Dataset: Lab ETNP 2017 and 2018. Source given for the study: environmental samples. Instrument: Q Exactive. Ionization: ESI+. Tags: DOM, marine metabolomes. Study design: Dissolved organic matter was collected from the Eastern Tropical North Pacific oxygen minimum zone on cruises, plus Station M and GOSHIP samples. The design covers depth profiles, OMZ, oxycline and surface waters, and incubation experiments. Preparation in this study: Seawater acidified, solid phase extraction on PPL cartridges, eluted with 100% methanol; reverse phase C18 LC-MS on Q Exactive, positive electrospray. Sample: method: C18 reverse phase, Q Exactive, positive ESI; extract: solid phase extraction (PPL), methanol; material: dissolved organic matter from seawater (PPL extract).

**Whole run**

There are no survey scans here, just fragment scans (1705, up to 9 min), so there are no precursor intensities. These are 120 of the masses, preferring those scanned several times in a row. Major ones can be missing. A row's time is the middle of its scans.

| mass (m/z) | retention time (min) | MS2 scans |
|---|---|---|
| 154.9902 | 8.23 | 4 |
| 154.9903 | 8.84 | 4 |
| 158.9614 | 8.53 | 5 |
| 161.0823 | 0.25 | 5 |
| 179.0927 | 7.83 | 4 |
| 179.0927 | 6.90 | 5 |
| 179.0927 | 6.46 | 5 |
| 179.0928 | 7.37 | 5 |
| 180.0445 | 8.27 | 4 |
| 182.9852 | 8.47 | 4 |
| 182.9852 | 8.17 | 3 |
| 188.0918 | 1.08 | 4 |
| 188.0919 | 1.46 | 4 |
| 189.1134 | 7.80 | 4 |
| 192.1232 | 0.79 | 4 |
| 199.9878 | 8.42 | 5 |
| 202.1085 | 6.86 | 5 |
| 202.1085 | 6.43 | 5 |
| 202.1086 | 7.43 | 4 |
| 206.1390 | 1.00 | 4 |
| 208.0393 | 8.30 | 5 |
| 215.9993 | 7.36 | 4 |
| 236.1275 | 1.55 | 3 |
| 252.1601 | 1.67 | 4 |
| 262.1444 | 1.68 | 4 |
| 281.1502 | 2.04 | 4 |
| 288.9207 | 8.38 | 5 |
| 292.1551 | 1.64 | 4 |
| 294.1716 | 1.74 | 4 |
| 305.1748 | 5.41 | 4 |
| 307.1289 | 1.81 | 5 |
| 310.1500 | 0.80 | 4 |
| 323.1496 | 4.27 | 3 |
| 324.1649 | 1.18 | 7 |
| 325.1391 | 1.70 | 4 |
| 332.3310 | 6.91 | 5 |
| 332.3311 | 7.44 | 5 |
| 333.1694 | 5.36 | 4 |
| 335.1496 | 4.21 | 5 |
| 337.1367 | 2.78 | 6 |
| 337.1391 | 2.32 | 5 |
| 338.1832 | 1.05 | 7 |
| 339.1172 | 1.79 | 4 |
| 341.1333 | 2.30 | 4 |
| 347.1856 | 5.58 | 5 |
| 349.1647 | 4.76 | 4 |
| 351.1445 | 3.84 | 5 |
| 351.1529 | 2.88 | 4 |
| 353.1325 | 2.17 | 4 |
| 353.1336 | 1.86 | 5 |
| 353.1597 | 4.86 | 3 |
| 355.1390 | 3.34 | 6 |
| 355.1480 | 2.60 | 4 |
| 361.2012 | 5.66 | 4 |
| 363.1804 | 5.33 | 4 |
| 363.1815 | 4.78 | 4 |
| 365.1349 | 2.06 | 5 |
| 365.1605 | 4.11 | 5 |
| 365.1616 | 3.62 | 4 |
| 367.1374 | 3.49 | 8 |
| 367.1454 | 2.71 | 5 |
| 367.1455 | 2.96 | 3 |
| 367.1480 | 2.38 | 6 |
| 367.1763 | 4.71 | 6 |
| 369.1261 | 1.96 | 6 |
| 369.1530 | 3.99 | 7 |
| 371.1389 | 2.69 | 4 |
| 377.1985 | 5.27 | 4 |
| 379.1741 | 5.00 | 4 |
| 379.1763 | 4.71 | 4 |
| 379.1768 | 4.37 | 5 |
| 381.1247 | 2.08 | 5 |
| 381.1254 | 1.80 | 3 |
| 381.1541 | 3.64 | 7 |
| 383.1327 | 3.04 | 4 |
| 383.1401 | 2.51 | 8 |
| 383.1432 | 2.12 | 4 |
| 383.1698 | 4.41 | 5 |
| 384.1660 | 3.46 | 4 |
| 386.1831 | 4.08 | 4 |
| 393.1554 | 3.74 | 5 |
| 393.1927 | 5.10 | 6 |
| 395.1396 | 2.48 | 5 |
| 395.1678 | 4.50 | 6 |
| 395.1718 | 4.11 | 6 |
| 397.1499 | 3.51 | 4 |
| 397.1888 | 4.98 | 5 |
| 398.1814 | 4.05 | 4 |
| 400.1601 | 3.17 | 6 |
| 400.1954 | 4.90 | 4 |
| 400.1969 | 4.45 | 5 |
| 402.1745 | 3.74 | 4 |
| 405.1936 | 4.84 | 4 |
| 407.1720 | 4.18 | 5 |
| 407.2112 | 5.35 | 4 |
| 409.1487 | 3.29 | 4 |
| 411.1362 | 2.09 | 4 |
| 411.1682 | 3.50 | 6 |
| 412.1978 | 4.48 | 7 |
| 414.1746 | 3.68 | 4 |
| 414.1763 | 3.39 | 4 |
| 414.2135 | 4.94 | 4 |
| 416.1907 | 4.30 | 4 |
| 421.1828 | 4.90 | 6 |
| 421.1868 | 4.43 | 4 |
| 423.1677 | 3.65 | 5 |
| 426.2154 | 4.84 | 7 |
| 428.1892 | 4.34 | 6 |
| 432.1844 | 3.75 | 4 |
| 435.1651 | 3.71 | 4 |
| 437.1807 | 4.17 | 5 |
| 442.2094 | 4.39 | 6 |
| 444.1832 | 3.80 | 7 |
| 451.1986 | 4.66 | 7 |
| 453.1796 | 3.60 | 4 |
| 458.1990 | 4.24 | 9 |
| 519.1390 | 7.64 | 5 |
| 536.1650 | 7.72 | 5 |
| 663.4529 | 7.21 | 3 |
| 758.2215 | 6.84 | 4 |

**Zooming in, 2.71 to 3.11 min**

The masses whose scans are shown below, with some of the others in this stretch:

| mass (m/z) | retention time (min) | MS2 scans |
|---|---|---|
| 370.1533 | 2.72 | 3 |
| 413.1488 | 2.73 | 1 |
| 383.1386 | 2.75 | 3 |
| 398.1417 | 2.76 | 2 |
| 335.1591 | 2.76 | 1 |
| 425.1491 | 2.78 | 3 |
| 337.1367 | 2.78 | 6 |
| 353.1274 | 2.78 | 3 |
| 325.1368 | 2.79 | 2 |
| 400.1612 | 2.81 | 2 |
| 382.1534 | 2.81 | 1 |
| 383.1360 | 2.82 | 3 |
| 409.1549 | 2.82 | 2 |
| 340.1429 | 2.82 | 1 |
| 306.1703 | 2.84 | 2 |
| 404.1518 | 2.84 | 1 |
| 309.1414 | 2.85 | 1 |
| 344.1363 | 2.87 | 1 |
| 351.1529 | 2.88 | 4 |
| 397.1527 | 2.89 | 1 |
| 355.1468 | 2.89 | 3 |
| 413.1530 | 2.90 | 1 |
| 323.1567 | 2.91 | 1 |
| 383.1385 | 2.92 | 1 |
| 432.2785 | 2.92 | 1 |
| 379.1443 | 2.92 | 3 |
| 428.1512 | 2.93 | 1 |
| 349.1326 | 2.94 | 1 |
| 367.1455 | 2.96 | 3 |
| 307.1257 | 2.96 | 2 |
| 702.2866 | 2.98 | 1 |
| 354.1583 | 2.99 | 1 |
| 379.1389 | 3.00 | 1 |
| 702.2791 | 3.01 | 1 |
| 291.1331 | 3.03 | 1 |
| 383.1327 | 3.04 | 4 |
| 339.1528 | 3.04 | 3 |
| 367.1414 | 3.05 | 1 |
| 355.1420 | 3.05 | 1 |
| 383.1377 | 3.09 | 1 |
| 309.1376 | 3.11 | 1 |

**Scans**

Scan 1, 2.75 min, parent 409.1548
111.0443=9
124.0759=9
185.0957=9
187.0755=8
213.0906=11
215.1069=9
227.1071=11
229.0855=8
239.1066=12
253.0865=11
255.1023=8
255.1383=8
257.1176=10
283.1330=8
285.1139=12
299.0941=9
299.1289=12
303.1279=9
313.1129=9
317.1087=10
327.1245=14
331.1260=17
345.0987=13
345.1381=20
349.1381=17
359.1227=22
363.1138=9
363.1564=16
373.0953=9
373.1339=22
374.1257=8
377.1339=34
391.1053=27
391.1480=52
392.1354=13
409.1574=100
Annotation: Probably not a sample metabolite as such: calcium adduct ion, CaC14H31N3O6S+.

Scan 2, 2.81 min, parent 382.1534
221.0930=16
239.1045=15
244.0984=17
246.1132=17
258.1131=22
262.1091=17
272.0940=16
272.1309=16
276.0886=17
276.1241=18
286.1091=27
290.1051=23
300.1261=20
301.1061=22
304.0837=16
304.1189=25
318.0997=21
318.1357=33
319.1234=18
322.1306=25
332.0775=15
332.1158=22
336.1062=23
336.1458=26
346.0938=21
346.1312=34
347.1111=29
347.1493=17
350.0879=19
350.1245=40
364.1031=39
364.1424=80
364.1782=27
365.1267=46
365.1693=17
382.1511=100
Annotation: Neutral losses: NH3 to 365.1267, H2O to 364.1424, 2 H2O to 346.1312. No formula scored well. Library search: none.

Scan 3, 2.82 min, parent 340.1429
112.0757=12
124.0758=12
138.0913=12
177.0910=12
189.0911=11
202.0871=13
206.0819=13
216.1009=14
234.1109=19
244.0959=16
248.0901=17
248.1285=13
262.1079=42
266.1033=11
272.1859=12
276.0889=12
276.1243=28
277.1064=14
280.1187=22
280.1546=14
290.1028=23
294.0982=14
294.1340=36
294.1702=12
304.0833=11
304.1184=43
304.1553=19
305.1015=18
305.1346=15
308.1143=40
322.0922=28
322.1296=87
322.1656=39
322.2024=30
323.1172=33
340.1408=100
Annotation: Neutral losses: NH3 to 323.1172. By mass alone: 138.0913 C8H12NO+, 124.0758 C7H10NO+, 112.0757 C6H10NO+. No formula scored well. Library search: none.

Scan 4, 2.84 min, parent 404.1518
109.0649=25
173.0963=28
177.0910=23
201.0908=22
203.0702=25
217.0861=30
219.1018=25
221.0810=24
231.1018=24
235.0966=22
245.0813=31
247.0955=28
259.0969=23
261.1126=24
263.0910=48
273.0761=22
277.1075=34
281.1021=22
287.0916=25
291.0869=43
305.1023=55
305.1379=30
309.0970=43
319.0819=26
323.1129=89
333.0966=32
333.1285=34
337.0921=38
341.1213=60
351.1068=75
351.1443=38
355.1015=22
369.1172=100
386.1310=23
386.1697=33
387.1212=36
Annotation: Likely metal adduct ion.

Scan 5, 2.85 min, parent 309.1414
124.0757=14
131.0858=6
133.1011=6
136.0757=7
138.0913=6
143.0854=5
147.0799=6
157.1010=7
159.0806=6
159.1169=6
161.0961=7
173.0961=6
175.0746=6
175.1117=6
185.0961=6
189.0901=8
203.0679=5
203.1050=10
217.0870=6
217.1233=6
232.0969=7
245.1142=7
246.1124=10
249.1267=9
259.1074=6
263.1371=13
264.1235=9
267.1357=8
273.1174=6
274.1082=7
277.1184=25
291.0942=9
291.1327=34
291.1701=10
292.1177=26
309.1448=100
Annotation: Probably not a sample metabolite as such: calcium adduct ion, CaC10H27N3O3S+.

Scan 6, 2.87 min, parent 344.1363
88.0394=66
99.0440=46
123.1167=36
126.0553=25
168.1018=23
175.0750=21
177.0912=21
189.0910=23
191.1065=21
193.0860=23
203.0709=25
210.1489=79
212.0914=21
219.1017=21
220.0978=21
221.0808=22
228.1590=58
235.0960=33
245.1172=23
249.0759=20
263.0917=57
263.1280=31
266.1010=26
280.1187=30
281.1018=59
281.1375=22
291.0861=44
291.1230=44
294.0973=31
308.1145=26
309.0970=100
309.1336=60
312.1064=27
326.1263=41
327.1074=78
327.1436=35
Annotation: Neutral losses: H2O to 326.1263, 2 H2O to 308.1145. By mass alone: 126.0553 C6H8NO2+, 123.1167 C9H15+, 99.0440 C5H7O2+, 88.0394 C3H6NO2+. No formula scored well. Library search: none.

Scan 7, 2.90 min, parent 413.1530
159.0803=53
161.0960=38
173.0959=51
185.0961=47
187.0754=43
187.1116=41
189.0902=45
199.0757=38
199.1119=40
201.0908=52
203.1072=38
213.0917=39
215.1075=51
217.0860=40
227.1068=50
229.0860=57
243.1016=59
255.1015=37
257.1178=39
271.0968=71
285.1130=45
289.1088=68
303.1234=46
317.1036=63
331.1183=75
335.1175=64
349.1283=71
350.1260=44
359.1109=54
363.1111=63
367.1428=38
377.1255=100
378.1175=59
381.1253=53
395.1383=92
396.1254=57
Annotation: Probably not a sample metabolite as such: calcium adduct ion, CaC16H29N4O4S+.

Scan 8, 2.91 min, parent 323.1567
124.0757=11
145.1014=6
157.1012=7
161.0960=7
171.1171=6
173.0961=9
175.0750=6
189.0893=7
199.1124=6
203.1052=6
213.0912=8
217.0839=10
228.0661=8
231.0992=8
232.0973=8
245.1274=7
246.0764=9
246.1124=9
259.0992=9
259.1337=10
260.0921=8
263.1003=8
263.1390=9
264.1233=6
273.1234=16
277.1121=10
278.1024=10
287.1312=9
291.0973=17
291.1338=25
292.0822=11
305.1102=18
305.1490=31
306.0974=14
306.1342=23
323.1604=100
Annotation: By mass alone: 171.1171 C13H15+, 157.1012 C12H13+, 145.1014 C11H13+, 124.0757 C7H10NO+. No formula scored well. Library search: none.

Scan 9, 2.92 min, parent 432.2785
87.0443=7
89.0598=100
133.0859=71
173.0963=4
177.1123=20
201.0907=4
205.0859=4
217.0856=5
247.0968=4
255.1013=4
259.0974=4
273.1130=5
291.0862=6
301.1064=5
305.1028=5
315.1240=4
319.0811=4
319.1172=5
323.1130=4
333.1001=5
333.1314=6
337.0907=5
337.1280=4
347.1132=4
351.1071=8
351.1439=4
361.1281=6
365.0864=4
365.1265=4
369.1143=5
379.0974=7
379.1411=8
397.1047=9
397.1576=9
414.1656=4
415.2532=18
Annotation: [M+NH4]+ of C18H38O10; probably Nonaethylene glycol, OCCOCCOCCOCCOCCOCCOCCOCCOCCO or a near isomer.
Peak formulas, by exact mass: 415.2532: C18H39O10+ loss of NH3; 217.0856: C13H13O3+; 177.1123: C8H17O4+; 133.0859: C6H13O3+; 89.0598: C4H9O2+; 87.0443: C4H7O2+
Possible structures for C18H38O10 [M+NH4]+ (probability): Nonaethylene glycol, OCCOCCOCCOCCOCCOCCOCCOCCOCCO: 46%; something else: 54%

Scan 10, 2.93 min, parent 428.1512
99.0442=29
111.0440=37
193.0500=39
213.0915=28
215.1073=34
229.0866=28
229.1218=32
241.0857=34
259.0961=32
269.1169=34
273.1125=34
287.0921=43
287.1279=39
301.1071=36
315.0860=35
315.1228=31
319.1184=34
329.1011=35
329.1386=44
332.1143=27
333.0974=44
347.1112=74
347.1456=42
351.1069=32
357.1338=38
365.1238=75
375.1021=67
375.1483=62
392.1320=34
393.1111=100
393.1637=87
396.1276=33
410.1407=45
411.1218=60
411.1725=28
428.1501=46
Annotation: Neutral losses: H2O to 410.1407. By mass alone: 111.0440 C6H7O2+, 99.0442 C5H7O2+. No formula scored well. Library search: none.

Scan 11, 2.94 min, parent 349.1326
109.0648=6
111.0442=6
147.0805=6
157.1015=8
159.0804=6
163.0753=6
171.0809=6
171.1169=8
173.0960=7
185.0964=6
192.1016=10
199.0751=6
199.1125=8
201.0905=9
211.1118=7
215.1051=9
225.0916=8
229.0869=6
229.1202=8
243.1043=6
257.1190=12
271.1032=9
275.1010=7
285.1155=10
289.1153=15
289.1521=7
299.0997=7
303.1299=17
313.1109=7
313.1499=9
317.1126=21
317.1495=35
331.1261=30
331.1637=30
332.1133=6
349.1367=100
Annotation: Probably not a sample metabolite as such: calcium adduct ion, CaC12H27N3O4S+.

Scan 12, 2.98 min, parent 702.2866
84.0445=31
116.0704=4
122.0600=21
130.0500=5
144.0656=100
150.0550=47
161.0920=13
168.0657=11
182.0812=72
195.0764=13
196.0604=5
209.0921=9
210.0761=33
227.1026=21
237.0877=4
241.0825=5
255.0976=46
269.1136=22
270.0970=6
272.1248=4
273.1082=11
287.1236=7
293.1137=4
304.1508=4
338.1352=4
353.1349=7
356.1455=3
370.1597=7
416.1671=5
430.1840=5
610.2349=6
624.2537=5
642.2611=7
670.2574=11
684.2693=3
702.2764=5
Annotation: Ion formula probably C29H44N5O15+.
Peak formulas, by exact mass: 702.2764: C29H44N5O15+ (precursor); 670.2574: C28H40N5O14+ loss of CH4O; 642.2611: C27H40N5O13+ loss of C2H4O2; 610.2349: C26H36N5O12+ loss of C3H8O3; 416.1671: C17H26N3O9+; 353.1349: C16H21N2O7+; 304.1508: C12H22N3O6+; 287.1236: C12H19N2O6+; 273.1082: C11H17N2O6+; 270.0970: C12H16NO6+; 269.1136: C12H17N2O5+; 255.0976: C11H15N2O5+; 241.0825: C10H13N2O5+; 227.1026: C10H15N2O4+; 210.0761: C10H12NO4+; 209.0921: C10H13N2O3+; 196.0604: C9H10NO4+; 195.0764: C9H11N2O3+; 182.0812: C9H12NO3+; 168.0657: C8H10NO3+; 161.0920: C6H13N2O3+; 150.0550: C8H8NO2+; 144.0656: C6H10NO3+; 130.0500: C5H8NO3+; 122.0600: C7H8NO+; 84.0445: C4H6NO+

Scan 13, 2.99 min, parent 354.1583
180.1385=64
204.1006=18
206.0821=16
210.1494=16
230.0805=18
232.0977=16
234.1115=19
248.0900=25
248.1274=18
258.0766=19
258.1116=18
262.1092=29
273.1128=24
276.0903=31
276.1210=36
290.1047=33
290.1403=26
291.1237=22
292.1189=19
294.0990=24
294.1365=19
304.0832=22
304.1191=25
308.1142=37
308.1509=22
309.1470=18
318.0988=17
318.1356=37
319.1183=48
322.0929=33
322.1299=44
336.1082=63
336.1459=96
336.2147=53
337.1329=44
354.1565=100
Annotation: Neutral losses: NH3 to 337.1329, C2H4O2 to 294.1365. No formula scored well. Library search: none.

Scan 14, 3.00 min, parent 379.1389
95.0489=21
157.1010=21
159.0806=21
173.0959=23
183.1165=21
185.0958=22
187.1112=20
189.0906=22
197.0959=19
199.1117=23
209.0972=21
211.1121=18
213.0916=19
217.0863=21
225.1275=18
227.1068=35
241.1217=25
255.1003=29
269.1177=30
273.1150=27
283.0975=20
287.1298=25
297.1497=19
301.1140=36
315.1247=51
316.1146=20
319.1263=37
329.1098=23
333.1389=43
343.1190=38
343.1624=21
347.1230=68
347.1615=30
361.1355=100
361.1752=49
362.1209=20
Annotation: Neutral losses: HCl to 343.1624, C6H10O5 to 217.0863. By mass alone: 157.1010 C12H13+, 95.0489 C6H7O+. No formula scored well. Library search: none.

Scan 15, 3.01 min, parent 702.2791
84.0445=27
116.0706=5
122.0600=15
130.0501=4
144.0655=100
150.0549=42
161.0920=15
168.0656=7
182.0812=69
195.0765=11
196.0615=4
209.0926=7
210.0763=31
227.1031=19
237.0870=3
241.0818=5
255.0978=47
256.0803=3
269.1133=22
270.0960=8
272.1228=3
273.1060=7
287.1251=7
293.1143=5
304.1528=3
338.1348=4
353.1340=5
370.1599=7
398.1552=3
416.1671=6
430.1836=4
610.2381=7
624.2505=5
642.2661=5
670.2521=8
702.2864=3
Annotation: Ion formula probably C29H44N5O15+.
Peak formulas, by exact mass: 702.2864: C29H44N5O15+ (precursor); 624.2505: C27H38N5O12+ loss of C2H6O3; 416.1671: C17H26N3O9+; 338.1348: C15H20N3O6+; 293.1143: C14H17N2O5+; 269.1133: C12H17N2O5+; 255.0978: C11H15N2O5+; 241.0818: C10H13N2O5+; 227.1031: C10H15N2O4+; 210.0763: C10H12NO4+; 209.0926: C10H13N2O3+; 196.0615: C10H6N5+; 195.0765: C9H11N2O3+; 182.0812: C9H12NO3+; 168.0656: C8H10NO3+; 161.0920: C6H13N2O3+; 150.0549: C8H8NO2+; 144.0655: C6H10NO3+; 122.0600: C7H8NO+; 116.0706: C5H10NO2+; 84.0445: C4H6NO+

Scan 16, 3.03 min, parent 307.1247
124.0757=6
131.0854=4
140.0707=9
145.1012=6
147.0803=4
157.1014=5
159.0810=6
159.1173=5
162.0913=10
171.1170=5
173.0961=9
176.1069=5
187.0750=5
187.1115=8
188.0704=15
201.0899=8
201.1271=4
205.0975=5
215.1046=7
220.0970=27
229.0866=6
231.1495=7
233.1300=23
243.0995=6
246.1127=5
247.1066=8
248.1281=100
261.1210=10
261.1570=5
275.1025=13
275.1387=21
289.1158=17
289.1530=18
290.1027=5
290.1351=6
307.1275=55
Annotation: By mass alone: 140.0707 C7H10NO2+, 124.0757 C7H10NO+. No formula scored well. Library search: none.

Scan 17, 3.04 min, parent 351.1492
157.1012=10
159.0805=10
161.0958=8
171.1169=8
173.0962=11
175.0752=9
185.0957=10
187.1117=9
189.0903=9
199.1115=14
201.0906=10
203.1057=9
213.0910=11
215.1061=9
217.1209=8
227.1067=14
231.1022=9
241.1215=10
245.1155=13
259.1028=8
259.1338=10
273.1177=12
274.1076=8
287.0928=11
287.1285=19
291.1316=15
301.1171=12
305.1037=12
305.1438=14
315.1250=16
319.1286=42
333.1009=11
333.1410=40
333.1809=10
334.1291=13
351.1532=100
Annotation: Probably not a sample metabolite as such: calcium adduct ion, CaC12H29N3O4S+.

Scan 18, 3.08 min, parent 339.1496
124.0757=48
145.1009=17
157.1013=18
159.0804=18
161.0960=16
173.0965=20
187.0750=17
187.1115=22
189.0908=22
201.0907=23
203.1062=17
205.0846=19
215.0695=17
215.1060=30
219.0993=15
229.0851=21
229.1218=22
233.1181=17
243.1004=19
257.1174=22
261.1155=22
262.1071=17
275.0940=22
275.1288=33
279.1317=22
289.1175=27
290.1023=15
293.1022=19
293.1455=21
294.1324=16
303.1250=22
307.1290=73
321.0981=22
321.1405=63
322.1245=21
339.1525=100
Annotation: Probably not a sample metabolite as such: calcium adduct ion, CaC11H29N3O4S+.

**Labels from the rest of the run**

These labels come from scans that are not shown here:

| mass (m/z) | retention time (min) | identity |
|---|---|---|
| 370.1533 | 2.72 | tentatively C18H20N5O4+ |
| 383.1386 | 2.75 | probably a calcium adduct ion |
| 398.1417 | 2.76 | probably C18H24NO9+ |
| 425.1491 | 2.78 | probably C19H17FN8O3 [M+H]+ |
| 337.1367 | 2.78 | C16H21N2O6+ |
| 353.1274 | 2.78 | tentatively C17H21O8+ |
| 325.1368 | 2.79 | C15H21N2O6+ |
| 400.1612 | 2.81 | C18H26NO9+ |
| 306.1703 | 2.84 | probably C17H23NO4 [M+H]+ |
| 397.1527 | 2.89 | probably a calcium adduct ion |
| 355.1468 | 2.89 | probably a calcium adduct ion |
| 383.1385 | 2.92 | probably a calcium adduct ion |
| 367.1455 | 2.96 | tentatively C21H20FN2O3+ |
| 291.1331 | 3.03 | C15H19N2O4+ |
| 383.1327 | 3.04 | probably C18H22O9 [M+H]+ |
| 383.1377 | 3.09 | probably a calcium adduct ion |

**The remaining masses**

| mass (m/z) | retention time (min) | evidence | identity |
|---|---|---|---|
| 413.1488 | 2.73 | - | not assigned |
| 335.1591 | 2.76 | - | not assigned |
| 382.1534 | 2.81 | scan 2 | not assigned |
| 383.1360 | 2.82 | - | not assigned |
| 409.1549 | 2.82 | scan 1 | probably a calcium adduct ion |
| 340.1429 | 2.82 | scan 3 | not assigned |
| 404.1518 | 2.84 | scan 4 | probably a metal adduct ion |
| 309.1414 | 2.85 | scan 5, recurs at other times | probably a calcium adduct ion (perhaps background, or a peak's tail) |
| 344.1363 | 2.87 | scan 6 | not assigned |
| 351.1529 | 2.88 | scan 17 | probably a calcium adduct ion |
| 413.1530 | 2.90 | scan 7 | probably a calcium adduct ion |
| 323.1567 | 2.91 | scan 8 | not assigned |
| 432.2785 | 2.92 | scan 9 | likely Nonaethylene glycol or an isomer, C18H38O10 [M+NH4]+, usually a lab contaminant |
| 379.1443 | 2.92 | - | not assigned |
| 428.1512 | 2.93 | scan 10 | not assigned |
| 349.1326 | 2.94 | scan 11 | probably a calcium adduct ion |
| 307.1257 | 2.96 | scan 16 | not assigned |
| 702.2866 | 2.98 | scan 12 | tentatively C29H44N5O15+ |
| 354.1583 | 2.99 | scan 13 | not assigned |
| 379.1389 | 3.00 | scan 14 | not assigned |
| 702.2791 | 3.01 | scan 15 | tentatively C29H44N5O15+ |
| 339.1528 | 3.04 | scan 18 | probably a calcium adduct ion |
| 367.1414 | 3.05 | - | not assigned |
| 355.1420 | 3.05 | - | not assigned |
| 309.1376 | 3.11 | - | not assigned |